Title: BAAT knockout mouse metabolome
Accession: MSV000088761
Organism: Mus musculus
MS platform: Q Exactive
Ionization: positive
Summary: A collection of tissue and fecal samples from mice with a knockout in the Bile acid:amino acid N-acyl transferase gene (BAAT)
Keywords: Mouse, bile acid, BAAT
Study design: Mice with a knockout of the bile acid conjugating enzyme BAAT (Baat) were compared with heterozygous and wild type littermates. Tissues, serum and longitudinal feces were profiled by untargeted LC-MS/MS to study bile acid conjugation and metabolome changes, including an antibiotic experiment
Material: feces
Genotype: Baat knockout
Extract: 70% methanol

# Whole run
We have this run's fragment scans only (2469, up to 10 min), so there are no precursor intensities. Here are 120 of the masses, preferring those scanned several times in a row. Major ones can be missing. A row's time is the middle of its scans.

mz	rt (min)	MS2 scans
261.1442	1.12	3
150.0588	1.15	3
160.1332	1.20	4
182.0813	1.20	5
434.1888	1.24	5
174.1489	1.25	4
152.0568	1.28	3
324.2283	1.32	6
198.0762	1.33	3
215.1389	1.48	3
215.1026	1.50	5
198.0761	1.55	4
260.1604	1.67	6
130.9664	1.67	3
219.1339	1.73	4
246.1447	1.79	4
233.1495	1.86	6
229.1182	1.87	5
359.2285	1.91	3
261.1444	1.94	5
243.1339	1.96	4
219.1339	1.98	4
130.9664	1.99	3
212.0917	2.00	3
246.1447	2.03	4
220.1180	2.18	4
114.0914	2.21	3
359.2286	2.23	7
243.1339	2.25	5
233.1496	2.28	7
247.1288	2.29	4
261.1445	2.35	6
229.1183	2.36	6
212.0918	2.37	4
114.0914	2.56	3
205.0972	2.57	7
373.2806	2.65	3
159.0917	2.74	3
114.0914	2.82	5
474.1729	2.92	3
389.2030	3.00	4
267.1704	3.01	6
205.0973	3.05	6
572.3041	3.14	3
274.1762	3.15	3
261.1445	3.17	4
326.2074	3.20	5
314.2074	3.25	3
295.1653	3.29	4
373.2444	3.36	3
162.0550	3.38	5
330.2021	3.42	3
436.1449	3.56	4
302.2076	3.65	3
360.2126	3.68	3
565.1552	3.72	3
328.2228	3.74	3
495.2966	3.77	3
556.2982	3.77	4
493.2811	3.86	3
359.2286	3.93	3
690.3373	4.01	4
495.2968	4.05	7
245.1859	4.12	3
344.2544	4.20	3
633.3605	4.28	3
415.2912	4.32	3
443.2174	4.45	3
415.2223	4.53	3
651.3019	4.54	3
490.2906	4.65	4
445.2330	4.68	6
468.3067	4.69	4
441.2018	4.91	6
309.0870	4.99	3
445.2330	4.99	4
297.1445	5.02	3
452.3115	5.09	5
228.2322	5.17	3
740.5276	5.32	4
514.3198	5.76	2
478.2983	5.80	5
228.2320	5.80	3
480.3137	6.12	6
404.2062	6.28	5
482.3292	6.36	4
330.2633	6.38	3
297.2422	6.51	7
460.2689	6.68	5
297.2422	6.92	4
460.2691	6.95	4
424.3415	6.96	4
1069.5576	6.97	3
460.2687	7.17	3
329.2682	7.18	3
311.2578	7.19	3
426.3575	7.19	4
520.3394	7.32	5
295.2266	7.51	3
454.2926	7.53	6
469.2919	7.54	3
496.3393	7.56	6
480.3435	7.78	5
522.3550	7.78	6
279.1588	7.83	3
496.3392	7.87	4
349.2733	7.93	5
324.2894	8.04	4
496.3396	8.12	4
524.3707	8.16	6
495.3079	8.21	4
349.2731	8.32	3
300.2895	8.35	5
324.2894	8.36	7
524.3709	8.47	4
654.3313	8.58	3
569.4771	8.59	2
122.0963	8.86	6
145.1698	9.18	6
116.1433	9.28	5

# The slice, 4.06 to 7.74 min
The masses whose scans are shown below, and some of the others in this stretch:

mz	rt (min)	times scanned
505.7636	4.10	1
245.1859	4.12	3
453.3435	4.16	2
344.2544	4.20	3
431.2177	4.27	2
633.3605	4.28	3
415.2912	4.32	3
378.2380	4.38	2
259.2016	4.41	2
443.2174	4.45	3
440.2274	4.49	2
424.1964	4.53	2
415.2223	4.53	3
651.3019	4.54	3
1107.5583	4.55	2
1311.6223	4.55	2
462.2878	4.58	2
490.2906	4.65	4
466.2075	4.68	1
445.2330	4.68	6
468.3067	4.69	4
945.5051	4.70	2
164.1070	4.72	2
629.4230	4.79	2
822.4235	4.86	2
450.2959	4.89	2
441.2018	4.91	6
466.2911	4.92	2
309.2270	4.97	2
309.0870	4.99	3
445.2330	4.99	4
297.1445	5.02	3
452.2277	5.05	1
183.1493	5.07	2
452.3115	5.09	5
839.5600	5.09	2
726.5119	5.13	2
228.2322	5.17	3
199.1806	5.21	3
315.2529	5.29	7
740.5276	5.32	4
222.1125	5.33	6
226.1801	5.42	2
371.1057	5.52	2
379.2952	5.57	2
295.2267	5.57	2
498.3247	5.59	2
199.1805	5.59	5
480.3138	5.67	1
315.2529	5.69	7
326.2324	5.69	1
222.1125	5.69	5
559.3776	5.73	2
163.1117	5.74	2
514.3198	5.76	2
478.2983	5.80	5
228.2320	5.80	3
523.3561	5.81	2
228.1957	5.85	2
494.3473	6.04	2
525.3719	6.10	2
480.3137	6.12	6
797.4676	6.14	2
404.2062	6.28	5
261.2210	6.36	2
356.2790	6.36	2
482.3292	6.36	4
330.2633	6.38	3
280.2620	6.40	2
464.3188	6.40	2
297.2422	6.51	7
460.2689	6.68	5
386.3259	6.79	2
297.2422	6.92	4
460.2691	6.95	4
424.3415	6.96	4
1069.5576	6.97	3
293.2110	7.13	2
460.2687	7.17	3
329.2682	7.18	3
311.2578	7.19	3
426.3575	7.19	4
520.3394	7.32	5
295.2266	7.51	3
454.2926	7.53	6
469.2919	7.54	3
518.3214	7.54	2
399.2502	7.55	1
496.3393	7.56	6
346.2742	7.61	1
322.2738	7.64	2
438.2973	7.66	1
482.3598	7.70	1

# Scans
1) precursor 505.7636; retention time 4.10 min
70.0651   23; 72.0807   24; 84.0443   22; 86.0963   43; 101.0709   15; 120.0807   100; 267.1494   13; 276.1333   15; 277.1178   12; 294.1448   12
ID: By mass alone: 120.0807 C8H10N+, 101.0709 C4H9N2O+, 86.0963 C5H12N+, 84.0443 C4H6NO+, 72.0807 C4H10N+, 70.0651 C4H8N+. No confident formula. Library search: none.

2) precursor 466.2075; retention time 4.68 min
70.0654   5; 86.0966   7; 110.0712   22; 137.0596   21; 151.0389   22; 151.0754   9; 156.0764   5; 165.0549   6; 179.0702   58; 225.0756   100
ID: By mass alone: 156.0764 C6H10N3O2+, 151.0754 C9H11O2+, 110.0712 C5H8N3+, 86.0966 C5H12N+. No confident formula. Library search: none.

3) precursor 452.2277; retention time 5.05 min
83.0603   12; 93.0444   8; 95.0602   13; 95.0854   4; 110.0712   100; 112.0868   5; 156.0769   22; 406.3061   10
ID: By mass alone: 156.0769 C6H10N3O2+, 110.0712 C5H8N3+, 95.0602 C5H7N2+, 93.0444 C5H5N2+, 83.0603 C4H7N2+. No confident formula. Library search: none.

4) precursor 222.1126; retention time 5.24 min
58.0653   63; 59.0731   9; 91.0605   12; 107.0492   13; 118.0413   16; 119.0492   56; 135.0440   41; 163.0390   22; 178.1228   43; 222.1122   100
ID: Ion formula C12H16NO3+; adduct and structure open.
Peak assignments: m/z 58.0653 C3H8N+; m/z 107.0492 C7H7O+; m/z 118.0413 C8H6O+•; m/z 119.0492 C8H7O+; m/z 135.0440 C8H7O2+ (loss of C4H9NO); m/z 163.0390 C9H7O3+ (loss of C3H9N); m/z 178.1228 C11H16NO+ (loss of CO2); m/z 222.1122 C12H16NO3+ precursor

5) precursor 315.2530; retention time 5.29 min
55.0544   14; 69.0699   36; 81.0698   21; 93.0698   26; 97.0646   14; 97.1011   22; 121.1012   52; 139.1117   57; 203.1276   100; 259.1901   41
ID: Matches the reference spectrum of Dibutyl sebacate. Formula C18H34O4, ion [M+H]+, structure CCCCOC(=O)CCCCCCCCC(=O)OCCCC. Class: Fatty Acyls.
Peak assignments: m/z 55.0544 C4H7+; m/z 69.0699 C5H9+; m/z 81.0698 C6H9+; m/z 93.0698 C7H9+; m/z 97.0646 C6H9O+; m/z 97.1011 C7H13+; m/z 121.1012 C9H13+; m/z 139.1117 C9H15O+; m/z 203.1276 C10H19O4+; m/z 259.1901 C14H27O4+ (*OC(=O)CCCCCCCCC(=O)OCCCC)

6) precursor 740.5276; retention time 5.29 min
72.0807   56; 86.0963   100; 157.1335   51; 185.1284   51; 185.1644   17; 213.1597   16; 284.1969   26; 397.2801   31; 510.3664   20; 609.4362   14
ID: C37H70N7O8+; most likely C37H69N7O8 as [M+H]+. No structure assigned. Class: Carboxylic acids and derivatives.
Peak assignments: m/z 72.0807 C4H10N+; m/z 86.0963 C5H12N+; m/z 157.1335 C8H17N2O+; m/z 185.1284 C9H17N2O2+; m/z 185.1644 C10H21N2O+; m/z 213.1597 C11H21N2O2+; m/z 284.1969 C14H26N3O3+

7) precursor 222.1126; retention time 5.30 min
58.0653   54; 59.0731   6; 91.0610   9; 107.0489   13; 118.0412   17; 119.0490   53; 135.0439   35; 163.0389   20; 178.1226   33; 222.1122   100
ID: Ion formula C12H16NO3+; adduct and structure open.
Peak assignments: m/z 58.0653 C3H8N+; m/z 107.0489 C7H7O+; m/z 118.0412 C8H6O+•; m/z 119.0490 C8H7O+; m/z 135.0439 C8H7O2+ (loss of C4H9NO); m/z 163.0389 C9H7O3+ (loss of C3H9N); m/z 178.1226 C11H16NO+ (loss of CO2); m/z 222.1122 C12H16NO3+ precursor

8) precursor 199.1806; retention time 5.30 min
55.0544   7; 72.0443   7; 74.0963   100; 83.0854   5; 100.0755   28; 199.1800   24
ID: C11H23N2O+; most likely C11H22N2O as [M+H]+. No structure assigned. Class: Organic carbonic acids and derivatives.
Ranked candidates for C11H22N2O [M+H]+: 20% 3-cyclohexyl-1,1-diethylurea, CCN(CC)C(=O)NC1CCCCC1; 80% not listed
Peak assignments: m/z 55.0544 C4H7+; m/z 72.0443 C3H6NO+; m/z 74.0963 C4H12N+; m/z 83.0854 C6H11+; m/z 100.0755 C5H10NO+ (loss of C6H13N); m/z 199.1800 C11H23N2O+ precursor

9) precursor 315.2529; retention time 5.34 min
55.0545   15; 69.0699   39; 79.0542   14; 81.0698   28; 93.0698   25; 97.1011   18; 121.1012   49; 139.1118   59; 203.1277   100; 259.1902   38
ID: C18H34O4, seen as [M+H]+. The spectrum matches Dibutyl sebacate, CCCCOC(=O)CCCCCCCCC(=O)OCCCC (MSI level 2). Class: Fatty Acyls.
Peak assignments: m/z 55.0545 C4H7+; m/z 69.0699 C5H9+; m/z 79.0542 C6H7+; m/z 81.0698 C6H9+; m/z 93.0698 C7H9+; m/z 97.1011 C7H13+; m/z 121.1012 C9H13+; m/z 139.1118 C9H15O+; m/z 203.1277 C10H19O4+; m/z 259.1902 C14H27O4+ (*OC(=O)CCCCCCCCC(=O)OCCCC)

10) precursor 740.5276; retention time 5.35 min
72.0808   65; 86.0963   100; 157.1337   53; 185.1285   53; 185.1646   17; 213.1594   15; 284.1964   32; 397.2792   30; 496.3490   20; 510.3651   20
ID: C37H70N7O8+; most likely C37H69N7O8 as [M+H]+. No structure assigned. Class: Carboxylic acids and derivatives.
Peak assignments: m/z 72.0808 C4H10N+; m/z 86.0963 C5H12N+; m/z 157.1337 C8H17N2O+; m/z 185.1285 C9H17N2O2+; m/z 185.1646 C10H21N2O+; m/z 213.1594 C11H21N2O2+; m/z 284.1964 C14H26N3O3+; m/z 496.3490 C25H46N5O5+; m/z 510.3651 C26H48N5O5+

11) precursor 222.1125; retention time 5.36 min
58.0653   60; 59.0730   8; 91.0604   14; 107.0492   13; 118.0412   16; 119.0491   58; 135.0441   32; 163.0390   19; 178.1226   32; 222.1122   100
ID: Ion formula C12H16NO3+; adduct and structure open.
Peak assignments: m/z 58.0653 C3H8N+; m/z 107.0492 C7H7O+; m/z 118.0412 C8H6O+•; m/z 119.0491 C8H7O+; m/z 135.0441 C8H7O2+ (loss of C4H9NO); m/z 163.0390 C9H7O3+ (loss of C3H9N); m/z 178.1226 C11H16NO+ (loss of CO2); m/z 222.1122 C12H16NO3+ precursor

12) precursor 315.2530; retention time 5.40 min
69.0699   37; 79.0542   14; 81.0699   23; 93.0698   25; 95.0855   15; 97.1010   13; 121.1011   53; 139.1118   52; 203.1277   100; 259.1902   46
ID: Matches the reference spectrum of Dibutyl sebacate. Formula C18H34O4, ion [M+H]+, structure CCCCOC(=O)CCCCCCCCC(=O)OCCCC. Regioisomers cannot be ruled out by MS2. Compound class: Fatty Acyls.
Peak assignments: m/z 69.0699 C5H9+; m/z 79.0542 C6H7+; m/z 81.0699 C6H9+; m/z 93.0698 C7H9+; m/z 95.0855 C7H11+; m/z 97.1010 C7H13+; m/z 121.1011 C9H13+; m/z 139.1118 C9H15O+; m/z 203.1277 C10H19O4+; m/z 259.1902 C14H27O4+ (*OC(=O)CCCCCCCCC(=O)OCCCC)

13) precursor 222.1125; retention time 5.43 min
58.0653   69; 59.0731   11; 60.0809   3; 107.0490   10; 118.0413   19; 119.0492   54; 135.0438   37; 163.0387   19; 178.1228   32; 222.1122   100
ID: Ion formula C12H16NO3+; adduct and structure open.
Peak assignments: m/z 58.0653 C3H8N+; m/z 60.0809 C3H10N+; m/z 107.0490 C7H7O+; m/z 118.0413 C8H6O+•; m/z 119.0492 C8H7O+; m/z 135.0438 C8H7O2+ (loss of C4H9NO); m/z 163.0387 C9H7O3+ (loss of C3H9N); m/z 178.1228 C11H16NO+ (loss of CO2); m/z 222.1122 C12H16NO3+ precursor

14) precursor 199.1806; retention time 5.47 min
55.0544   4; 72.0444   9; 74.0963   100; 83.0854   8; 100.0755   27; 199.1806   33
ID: C11H23N2O+; most likely C11H22N2O as [M+H]+. No structure assigned. Class: Organic carbonic acids and derivatives.
Ranked candidates for C11H22N2O [M+H]+: 20% 3-cyclohexyl-1,1-diethylurea, CCN(CC)C(=O)NC1CCCCC1; 80% not listed
Peak assignments: m/z 55.0544 C4H7+; m/z 72.0444 C3H6NO+; m/z 74.0963 C4H12N+; m/z 83.0854 C6H11+; m/z 100.0755 C5H10NO+ (loss of C6H13N); m/z 199.1806 C11H23N2O+ precursor

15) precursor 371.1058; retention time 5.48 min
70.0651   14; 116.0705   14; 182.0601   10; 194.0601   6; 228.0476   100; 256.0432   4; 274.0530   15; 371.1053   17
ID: Ion formula C19H19N2O4S+; adduct and structure open. Class: Carboxylic acids and derivatives.
Peak assignments: m/z 70.0651 C4H8N+; m/z 116.0705 C5H10NO2+; m/z 182.0601 C12H8NO+; m/z 194.0601 C13H8NO+; m/z 228.0476 C13H10NOS+; m/z 256.0432 C14H10NO2S+; m/z 274.0530 C14H12NO3S+ (loss of C5H7NO); m/z 371.1053 C19H19N2O4S+ precursor

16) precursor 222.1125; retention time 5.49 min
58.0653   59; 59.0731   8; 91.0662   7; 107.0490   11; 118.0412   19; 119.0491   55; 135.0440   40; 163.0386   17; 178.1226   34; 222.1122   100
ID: Ion formula C12H16NO3+; adduct and structure open.
Peak assignments: m/z 58.0653 C3H8N+; m/z 107.0490 C7H7O+; m/z 118.0412 C8H6O+•; m/z 119.0491 C8H7O+; m/z 135.0440 C8H7O2+ (loss of C4H9NO); m/z 163.0386 C9H7O3+ (loss of C3H9N); m/z 178.1226 C11H16NO+ (loss of CO2); m/z 222.1122 C12H16NO3+ precursor

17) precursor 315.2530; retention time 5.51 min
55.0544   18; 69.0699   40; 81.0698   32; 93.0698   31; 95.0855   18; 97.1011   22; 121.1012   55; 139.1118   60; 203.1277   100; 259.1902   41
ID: Neutral formula C18H34O4 ([M+H]+); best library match Dibutyl sebacate, SMILES C(CCCCCCCC(=O)OCCCC)C(=O)OCCCC. Compound class: Lipids and lipid-like molecules > Fatty Acyls.
Peak assignments: m/z 55.0544 C4H7+; m/z 69.0699 C5H9+; m/z 81.0698 C6H9+; m/z 93.0698 C7H9+; m/z 95.0855 C7H11+; m/z 97.1011 C7H13+; m/z 121.1012 C9H13+; m/z 139.1118 C9H15O+; m/z 203.1277 C10H19O4+; m/z 259.1902 C14H27O4+ (*OC(=O)CCCCCCCCC(=O)OCCCC)

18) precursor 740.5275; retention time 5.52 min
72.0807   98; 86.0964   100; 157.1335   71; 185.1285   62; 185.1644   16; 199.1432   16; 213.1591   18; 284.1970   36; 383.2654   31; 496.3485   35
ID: C37H70N7O8+; most likely C37H69N7O8 as [M+H]+. No structure assigned. Class: Polypeptides.
Peak assignments: m/z 72.0807 C4H10N+; m/z 86.0964 C5H12N+; m/z 157.1335 C8H17N2O+; m/z 185.1285 C9H17N2O2+; m/z 185.1644 C10H21N2O+; m/z 199.1432 C10H19N2O2+; m/z 213.1591 C11H21N2O2+; m/z 284.1970 C14H26N3O3+; m/z 383.2654 C19H35N4O4+; m/z 496.3485 C25H46N5O5+

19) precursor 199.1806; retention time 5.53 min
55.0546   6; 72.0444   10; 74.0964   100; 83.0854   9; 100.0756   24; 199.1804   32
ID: C11H23N2O+; most likely C11H22N2O as [M+H]+. No structure assigned. Class: Organic carbonic acids and derivatives.
Ranked candidates for C11H22N2O [M+H]+: 20% 3-cyclohexyl-1,1-diethylurea, CCN(CC)C(=O)NC1CCCCC1; 80% not listed
Peak assignments: m/z 55.0546 C4H7+; m/z 72.0444 C3H6NO+; m/z 74.0964 C4H12N+; m/z 83.0854 C6H11+; m/z 100.0756 C5H10NO+ (loss of C6H13N); m/z 199.1804 C11H23N2O+ precursor

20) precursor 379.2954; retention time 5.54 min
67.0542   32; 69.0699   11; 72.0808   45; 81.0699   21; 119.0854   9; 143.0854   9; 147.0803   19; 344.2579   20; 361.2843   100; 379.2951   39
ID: C22H39N2O3+; most likely C22H38N2O3 as [M+H]+. No structure assigned.
Peak assignments: m/z 67.0542 C5H7+; m/z 69.0699 C5H9+; m/z 72.0808 C4H10N+; m/z 81.0699 C6H9+; m/z 119.0854 C9H11+; m/z 143.0854 C11H11+; m/z 147.0803 C10H11O+; m/z 344.2579 C22H34NO2+ (loss of H2O + NH3); m/z 361.2843 C22H37N2O2+ (loss of H2O); m/z 379.2951 C22H39N2O3+ precursor

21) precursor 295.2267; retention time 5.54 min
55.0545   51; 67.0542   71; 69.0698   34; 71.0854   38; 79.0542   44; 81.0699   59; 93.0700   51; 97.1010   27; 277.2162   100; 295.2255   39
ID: Ion formula C18H31O3+; adduct and structure open.
Peak assignments: m/z 55.0545 C4H7+; m/z 67.0542 C5H7+; m/z 69.0698 C5H9+; m/z 71.0854 C5H11+; m/z 79.0542 C6H7+; m/z 81.0699 C6H9+; m/z 93.0700 C7H9+; m/z 97.1010 C7H13+; m/z 277.2162 C18H29O2+ (loss of H2O); m/z 295.2255 C18H31O3+ precursor

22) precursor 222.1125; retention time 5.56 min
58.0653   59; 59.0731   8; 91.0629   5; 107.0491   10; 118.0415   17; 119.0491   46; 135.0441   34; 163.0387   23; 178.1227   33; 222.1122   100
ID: Ion formula C12H16NO3+; adduct and structure open.
Peak assignments: m/z 58.0653 C3H8N+; m/z 107.0491 C7H7O+; m/z 118.0415 C8H6O+•; m/z 119.0491 C8H7O+; m/z 135.0441 C8H7O2+ (loss of C4H9NO); m/z 163.0387 C9H7O3+ (loss of C3H9N); m/z 178.1227 C11H16NO+ (loss of CO2); m/z 222.1122 C12H16NO3+ precursor

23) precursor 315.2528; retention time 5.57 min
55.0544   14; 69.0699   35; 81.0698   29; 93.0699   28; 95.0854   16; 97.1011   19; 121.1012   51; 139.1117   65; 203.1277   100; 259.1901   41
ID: C18H34O4, seen as [M+H]+. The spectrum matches Dibutyl sebacate, CCCCOC(=O)CCCCCCCCC(=O)OCCCC (MSI level 2). Belongs to Lipids and lipid-like molecules / Fatty Acyls.
Peak assignments: m/z 55.0544 C4H7+; m/z 69.0699 C5H9+; m/z 81.0698 C6H9+; m/z 93.0699 C7H9+; m/z 95.0854 C7H11+; m/z 97.1011 C7H13+; m/z 121.1012 C9H13+; m/z 139.1117 C9H15O+; m/z 203.1277 C10H19O4+; m/z 259.1901 C14H27O4+ (*OC(=O)CCCCCCCCC(=O)OCCCC)

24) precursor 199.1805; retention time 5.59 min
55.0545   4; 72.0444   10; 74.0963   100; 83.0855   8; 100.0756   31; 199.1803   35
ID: C11H23N2O+; most likely C11H22N2O as [M+H]+. No structure assigned. Class: Organic carbonic acids and derivatives.
Ranked candidates for C11H22N2O [M+H]+: 20% 3-cyclohexyl-1,1-diethylurea, CCN(CC)C(=O)NC1CCCCC1; 80% not listed
Peak assignments: m/z 55.0545 C4H7+; m/z 72.0444 C3H6NO+; m/z 74.0963 C4H12N+; m/z 83.0855 C6H11+; m/z 100.0756 C5H10NO+ (loss of C6H13N); m/z 199.1803 C11H23N2O+ precursor

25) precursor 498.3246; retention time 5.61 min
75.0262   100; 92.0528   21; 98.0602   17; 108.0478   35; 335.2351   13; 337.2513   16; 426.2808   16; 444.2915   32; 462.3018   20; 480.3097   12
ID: C27H48NO5S+; most likely C27H47NO5S as [M+H]+. No structure assigned. Class: Steroids and steroid derivatives.
Ranked candidates for C27H47NO5S [M+H]+: 16% CSCCNC(=O)CCC(C)C1CCC2C3C(O)C(O)C4CC(O)CCC4(C)C3CC(O)C12C (in silico); 4% CSCCNC(=O)CCC(CO)C1CCC2C3C(O)CC4CC(O)CCC4(C)C3CC(O)C12C (in silico); 80% not listed
Peak assignments: m/z 75.0262 C3H7S+; m/z 92.0528 C3H10NS+; m/z 98.0602 C5H8NO+; m/z 108.0478 C3H10NOS+; m/z 337.2513 C24H33O+; m/z 426.2808 C27H40NOS+; m/z 444.2915 C27H42NO2S+ (loss of 3 H2O); m/z 462.3018 C27H44NO3S+ (loss of 2 H2O)

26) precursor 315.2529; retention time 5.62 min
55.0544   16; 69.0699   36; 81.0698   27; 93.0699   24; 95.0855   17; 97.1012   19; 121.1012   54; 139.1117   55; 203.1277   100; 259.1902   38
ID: Level 2: Dibutyl sebacate | C18H34O4 | [M+H]+ | C(CCCCCCC(=O)OCCCC)CC(=O)OCCCC. Belongs to Lipids and lipid-like molecules / Fatty Acyls.
Peak assignments: m/z 55.0544 C4H7+; m/z 69.0699 C5H9+; m/z 81.0698 C6H9+; m/z 93.0699 C7H9+; m/z 95.0855 C7H11+; m/z 97.1012 C7H13+; m/z 121.1012 C9H13+; m/z 139.1117 C9H15O+; m/z 203.1277 C10H19O4+; m/z 259.1902 C14H27O4+ (*OC(=O)CCCCCCCCC(=O)OCCCC)

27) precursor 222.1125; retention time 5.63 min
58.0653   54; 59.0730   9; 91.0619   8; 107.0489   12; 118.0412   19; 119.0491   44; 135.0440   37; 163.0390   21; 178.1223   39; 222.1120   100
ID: Ion formula C12H16NO3+; adduct and structure open.
Peak assignments: m/z 58.0653 C3H8N+; m/z 107.0489 C7H7O+; m/z 118.0412 C8H6O+•; m/z 119.0491 C8H7O+; m/z 135.0440 C8H7O2+ (loss of C4H9NO); m/z 163.0390 C9H7O3+ (loss of C3H9N); m/z 178.1223 C11H16NO+ (loss of CO2); m/z 222.1120 C12H16NO3+ precursor

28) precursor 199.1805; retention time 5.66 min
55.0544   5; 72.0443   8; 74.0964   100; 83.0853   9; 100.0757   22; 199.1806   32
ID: C11H23N2O+; most likely C11H22N2O as [M+H]+. No structure assigned. Class: Organic carbonic acids and derivatives.
Ranked candidates for C11H22N2O [M+H]+: 20% 3-cyclohexyl-1,1-diethylurea, CCN(CC)C(=O)NC1CCCCC1; 80% not listed
Peak assignments: m/z 55.0544 C4H7+; m/z 72.0443 C3H6NO+; m/z 74.0964 C4H12N+; m/z 83.0853 C6H11+; m/z 100.0757 C5H10NO+ (loss of C6H13N); m/z 199.1806 C11H23N2O+ precursor

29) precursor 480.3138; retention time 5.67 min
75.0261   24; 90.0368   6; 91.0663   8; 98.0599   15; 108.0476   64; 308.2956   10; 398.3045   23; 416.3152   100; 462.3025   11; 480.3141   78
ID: Best ion formula, uncertain: C27H46NO4S+. Class: Steroids and steroid derivatives.
Peak assignments: m/z 75.0261 C3H7S+; m/z 90.0368 C3H8NS+; m/z 98.0599 C5H8NO+; m/z 108.0476 C3H10NOS+; m/z 308.2956 C20H38NO+; m/z 398.3045 C26H40NO2+; m/z 416.3152 C26H42NO3+ (loss of CH4OS); m/z 462.3025 C27H44NO3S+ (loss of H2O); m/z 480.3141 C27H46NO4S+ precursor

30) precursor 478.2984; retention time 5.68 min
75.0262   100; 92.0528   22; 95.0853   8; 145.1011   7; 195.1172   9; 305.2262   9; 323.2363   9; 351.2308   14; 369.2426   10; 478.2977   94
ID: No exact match. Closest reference: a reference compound, CSCCNC1CCC2(C)C(C1)CC(O)C1C2CC(O)C2(C)C(C(C)CCC(=O)O)CCC12 ([M+H]+ 482.3299), shifted by -4.0313 (-H4). So [M+H]+ of C27H43NO4S. Probably four fewer hydrogens (two more double bonds or rings); the site is not known. The scaffold is a hypothesis.
Peak assignments: m/z 75.0262 C3H7S+; m/z 92.0528 C3H10NS+; m/z 95.0853 C7H11+; m/z 145.1011 C11H13+; m/z 195.1172 C15H15+; m/z 351.2308 C24H31O2+; m/z 478.2977 C27H44NO4S+ precursor

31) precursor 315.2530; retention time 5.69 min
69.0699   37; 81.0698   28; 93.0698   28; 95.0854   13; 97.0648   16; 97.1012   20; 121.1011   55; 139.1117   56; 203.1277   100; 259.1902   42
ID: C18H34O4, seen as [M+H]+. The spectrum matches Dibutyl sebacate, CCCCOC(=O)CCCCCCCCC(=O)OCCCC (MSI level 2). Regioisomers cannot be ruled out by MS2. Compound class: Lipids and lipid-like molecules > Fatty Acyls.
Peak assignments: m/z 69.0699 C5H9+; m/z 81.0698 C6H9+; m/z 93.0698 C7H9+; m/z 95.0854 C7H11+; m/z 97.0648 C6H9O+; m/z 97.1012 C7H13+; m/z 121.1011 C9H13+; m/z 139.1117 C9H15O+; m/z 203.1277 C10H19O4+; m/z 259.1902 C14H27O4+ (*OC(=O)CCCCCCCCC(=O)OCCCC)

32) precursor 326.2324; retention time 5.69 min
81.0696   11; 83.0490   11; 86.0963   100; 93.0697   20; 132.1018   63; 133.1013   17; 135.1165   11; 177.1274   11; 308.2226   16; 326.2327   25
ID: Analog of 3-hydroxylauroyl leucine (CCCCCCCCCC(O)CC(=O)NC(CC(C)C)C(=O)O); mass difference -4.0313, -H4. That gives C18H31NO4 ([M+H]+). Probably four fewer hydrogens (two more double bonds or rings); the site is not known. The formula is firmer than the structure.
Peak assignments: m/z 81.0696 C6H9+; m/z 86.0963 C5H12N+; m/z 93.0697 C7H9+; m/z 132.1018 C6H14NO2+; m/z 177.1274 C12H17O+; m/z 308.2226 C18H30NO3+ (loss of H2O); m/z 326.2327 C18H32NO4+ precursor

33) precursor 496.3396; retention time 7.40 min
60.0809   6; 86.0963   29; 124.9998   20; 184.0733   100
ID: lysophosphatidylcholine; LPC 16:0; C24H50NO7P; [M+H]+. The spectrum gives chain length, not branching or attachment site.
Peak assignments: m/z 60.0809 C3H10N+; m/z 86.0963 C5H12N+; m/z 124.9998 C2H6O4P+; m/z 184.0733 C5H15NO4P+

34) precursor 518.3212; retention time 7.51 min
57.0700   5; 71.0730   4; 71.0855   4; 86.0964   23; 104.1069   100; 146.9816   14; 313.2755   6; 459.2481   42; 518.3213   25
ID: Comes out with scan 33, and together they fit one molecule, C24H50NO7P, as [M+H]+ there and [M+Na]+ here. Lipid LPC 16:0 (C24H50NO7P, [M+Na]+), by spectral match. (lysophosphatidylcholine).
Peak assignments: m/z 57.0700 C4H9+; m/z 71.0855 C5H11+; m/z 86.0964 C5H12N+; m/z 104.1069 C5H14NO+; m/z 146.9816 C2H5NaO4P+; m/z 459.2481 C21H41NaO7P+ (loss of C3H9N); m/z 518.3213 C24H50NNaO7P+ precursor

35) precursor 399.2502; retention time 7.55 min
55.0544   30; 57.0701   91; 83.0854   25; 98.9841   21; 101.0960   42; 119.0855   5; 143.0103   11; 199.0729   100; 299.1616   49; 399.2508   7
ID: C18H39O7P, seen as [M+H]+; assigned to Tri(butoxyethyl)phosphate, CCCCOCCOP(=O)(OCCOCCCC)OCCOCCCC. Class: Organic phosphoric acids and derivatives.
Ranked candidates for C18H39O7P [M+H]+: 97% Tri(butoxyethyl)phosphate, CCCCOCCOP(=O)(OCCOCCCC)OCCOCCCC; 3% not listed
Peak assignments: m/z 55.0544 C4H7+; m/z 57.0701 C4H9+ (*CCCC); m/z 83.0854 C6H11+; m/z 98.9841 H4O4P+; m/z 101.0960 C6H13O+ (*CCOCCCC); m/z 119.0855 C9H11+; m/z 143.0103 C2H8O5P+; m/z 199.0729 C6H16O5P+; m/z 299.1616 C12H28O6P+ (*OP(=O)(OCCOCCCC)OCCOCCCC); m/z 399.2508 C18H40O7P+ precursor

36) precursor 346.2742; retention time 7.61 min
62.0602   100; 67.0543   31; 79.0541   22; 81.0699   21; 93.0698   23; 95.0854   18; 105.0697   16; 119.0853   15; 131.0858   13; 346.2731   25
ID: N-acylethanolamine; NAE 20:5; C22H35NO2; [M+H]+.
Peak assignments: m/z 62.0602 C2H8NO+; m/z 67.0543 C5H7+; m/z 79.0541 C6H7+; m/z 81.0699 C6H9+; m/z 93.0698 C7H9+; m/z 95.0854 C7H11+; m/z 105.0697 C8H9+; m/z 119.0853 C9H11+; m/z 131.0858 C10H11+; m/z 346.2731 C22H36NO2+ precursor

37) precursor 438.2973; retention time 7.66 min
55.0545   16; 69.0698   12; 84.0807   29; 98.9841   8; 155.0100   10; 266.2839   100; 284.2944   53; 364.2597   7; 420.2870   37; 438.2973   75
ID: Level 3: C21H44NO6P | [M+H]+ | LPE O-16:1 or isomer. (ether lysophosphatidylethanolamine).
Peak assignments: m/z 84.0807 C5H10N+; m/z 98.9841 H4O4P+; m/z 155.0100 C3H8O5P+; m/z 266.2839 C18H36N+; m/z 284.2944 C18H38NO+; m/z 364.2597 C18H39NO4P+ (loss of C3H6O2); m/z 420.2870 C21H43NO5P+ (loss of H2O); m/z 438.2973 C21H45NO6P+ precursor

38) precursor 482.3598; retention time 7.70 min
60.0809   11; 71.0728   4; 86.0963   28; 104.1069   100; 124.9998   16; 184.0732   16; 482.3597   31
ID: C24H52NO6P, seen as [M+H]+: LPC O-16:0. The spectrum gives chain length, not branching or attachment site. Class: ether lysophosphatidylcholine.
Peak assignments: m/z 60.0809 C3H10N+; m/z 86.0963 C5H12N+; m/z 104.1069 C5H14NO+; m/z 124.9998 C2H6O4P+; m/z 184.0732 C5H15NO4P+; m/z 482.3597 C24H53NO6P+ precursor

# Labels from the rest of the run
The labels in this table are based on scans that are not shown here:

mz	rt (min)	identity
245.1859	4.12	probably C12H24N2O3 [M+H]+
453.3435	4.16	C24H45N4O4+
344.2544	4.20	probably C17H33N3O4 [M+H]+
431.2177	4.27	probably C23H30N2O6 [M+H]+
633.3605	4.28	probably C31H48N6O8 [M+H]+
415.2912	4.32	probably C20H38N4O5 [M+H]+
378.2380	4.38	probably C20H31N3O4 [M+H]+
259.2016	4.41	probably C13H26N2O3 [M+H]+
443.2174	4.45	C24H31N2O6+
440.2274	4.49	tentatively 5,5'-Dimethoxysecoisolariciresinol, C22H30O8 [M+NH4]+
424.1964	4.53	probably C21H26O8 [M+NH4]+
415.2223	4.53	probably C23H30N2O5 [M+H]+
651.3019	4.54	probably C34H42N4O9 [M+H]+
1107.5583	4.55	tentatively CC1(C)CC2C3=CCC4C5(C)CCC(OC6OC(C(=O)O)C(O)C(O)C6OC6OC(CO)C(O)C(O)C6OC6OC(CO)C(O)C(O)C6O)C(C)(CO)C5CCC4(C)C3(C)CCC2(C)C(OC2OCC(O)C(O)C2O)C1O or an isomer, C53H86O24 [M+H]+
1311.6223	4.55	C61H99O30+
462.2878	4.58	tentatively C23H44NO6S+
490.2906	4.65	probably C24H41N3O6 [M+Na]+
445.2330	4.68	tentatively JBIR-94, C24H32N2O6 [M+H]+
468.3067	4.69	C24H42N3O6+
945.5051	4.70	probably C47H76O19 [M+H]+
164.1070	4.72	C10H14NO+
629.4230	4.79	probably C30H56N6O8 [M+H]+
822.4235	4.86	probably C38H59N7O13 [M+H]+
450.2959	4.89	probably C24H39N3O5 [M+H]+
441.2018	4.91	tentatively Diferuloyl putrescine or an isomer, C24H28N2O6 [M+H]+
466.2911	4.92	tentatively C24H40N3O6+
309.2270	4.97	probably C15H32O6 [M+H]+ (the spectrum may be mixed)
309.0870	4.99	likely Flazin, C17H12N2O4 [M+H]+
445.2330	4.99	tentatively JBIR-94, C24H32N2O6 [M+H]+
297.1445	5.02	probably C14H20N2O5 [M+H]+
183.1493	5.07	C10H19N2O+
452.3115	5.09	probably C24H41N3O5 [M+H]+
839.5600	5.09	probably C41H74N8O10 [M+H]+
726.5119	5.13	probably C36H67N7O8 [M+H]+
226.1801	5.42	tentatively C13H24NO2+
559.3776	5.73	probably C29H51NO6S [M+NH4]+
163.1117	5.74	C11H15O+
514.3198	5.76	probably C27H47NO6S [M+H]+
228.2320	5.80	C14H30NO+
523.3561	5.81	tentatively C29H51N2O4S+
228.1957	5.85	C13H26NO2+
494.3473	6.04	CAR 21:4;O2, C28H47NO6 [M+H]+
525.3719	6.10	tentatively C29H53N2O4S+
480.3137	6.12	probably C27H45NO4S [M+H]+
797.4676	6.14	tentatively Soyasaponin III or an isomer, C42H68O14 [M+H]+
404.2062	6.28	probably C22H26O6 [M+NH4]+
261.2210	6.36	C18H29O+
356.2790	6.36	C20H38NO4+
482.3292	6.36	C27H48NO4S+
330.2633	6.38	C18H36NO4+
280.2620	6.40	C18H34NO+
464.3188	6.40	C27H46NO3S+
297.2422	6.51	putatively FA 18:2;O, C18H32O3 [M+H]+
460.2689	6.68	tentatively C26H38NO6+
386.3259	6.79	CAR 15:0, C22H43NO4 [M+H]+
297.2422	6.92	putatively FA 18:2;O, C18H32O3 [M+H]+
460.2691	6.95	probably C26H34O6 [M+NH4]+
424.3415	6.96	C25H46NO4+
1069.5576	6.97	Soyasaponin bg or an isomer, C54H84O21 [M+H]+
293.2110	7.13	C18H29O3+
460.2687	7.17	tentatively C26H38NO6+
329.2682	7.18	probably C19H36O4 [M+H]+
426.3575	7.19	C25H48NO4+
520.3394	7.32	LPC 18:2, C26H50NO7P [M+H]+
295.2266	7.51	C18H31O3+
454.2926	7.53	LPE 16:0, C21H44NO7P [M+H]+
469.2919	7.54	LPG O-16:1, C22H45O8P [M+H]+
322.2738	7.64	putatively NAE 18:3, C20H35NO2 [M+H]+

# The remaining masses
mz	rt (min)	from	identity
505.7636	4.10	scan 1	unknown
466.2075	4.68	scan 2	unknown
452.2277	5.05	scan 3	unknown
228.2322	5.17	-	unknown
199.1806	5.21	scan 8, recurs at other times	probably C11H22N2O [M+H]+ (perhaps background, or a peak's tail)
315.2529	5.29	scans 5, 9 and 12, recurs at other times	putatively Dibutyl sebacate, C18H34O4 [M+H]+, usually a lab contaminant (perhaps background, or a peak's tail)
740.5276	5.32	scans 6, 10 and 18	probably C37H69N7O8 [M+H]+
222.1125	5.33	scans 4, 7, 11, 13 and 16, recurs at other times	C12H16NO3+ (perhaps background, or a peak's tail)
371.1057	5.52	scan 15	C19H19N2O4S+
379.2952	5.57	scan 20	probably C22H38N2O3 [M+H]+
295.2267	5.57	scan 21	C18H31O3+
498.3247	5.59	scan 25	probably C27H47NO5S [M+H]+
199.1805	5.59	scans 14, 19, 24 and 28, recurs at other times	probably C11H22N2O [M+H]+ (perhaps background, or a peak's tail)
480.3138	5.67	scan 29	tentatively C27H46NO4S+
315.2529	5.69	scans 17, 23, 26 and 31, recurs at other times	putatively Dibutyl sebacate, C18H34O4 [M+H]+, usually a lab contaminant (perhaps background, or a peak's tail)
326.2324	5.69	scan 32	probably C18H31NO4 [M+H]+
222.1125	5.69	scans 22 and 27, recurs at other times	C12H16NO3+ (perhaps background, or a peak's tail)
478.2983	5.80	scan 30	probably C27H43NO4S [M+H]+
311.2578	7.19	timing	probably [M+H-H2O]+ of the molecule that gives 329.2682 (C19H36O4)
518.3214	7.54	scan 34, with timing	probably [M+Na]+ of the molecule that gives 496.3393 (LPC 16:0)
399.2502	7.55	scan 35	Tri(butoxyethyl)phosphate, C18H39O7P [M+H]+, usually a lab contaminant
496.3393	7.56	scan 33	LPC 16:0, C24H50NO7P [M+H]+
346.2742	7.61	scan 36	NAE 20:5, C22H35NO2 [M+H]+
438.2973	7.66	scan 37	tentatively LPE O-16:1 or an isomer, C21H44NO6P [M+H]+
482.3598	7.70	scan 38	putatively LPC O-16:0, C24H52NO6P [M+H]+

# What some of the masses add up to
- At 7.18 min, 2 masses probably come from one molecule, C19H36O4: 329.2682 [M+H]+ and 311.2578 [M+H-H2O]+.
- At 7.56 min, 2 masses probably come from one molecule, LPC 16:0 (C24H50NO7P): 496.3393 [M+H]+ and 518.3214 [M+Na]+.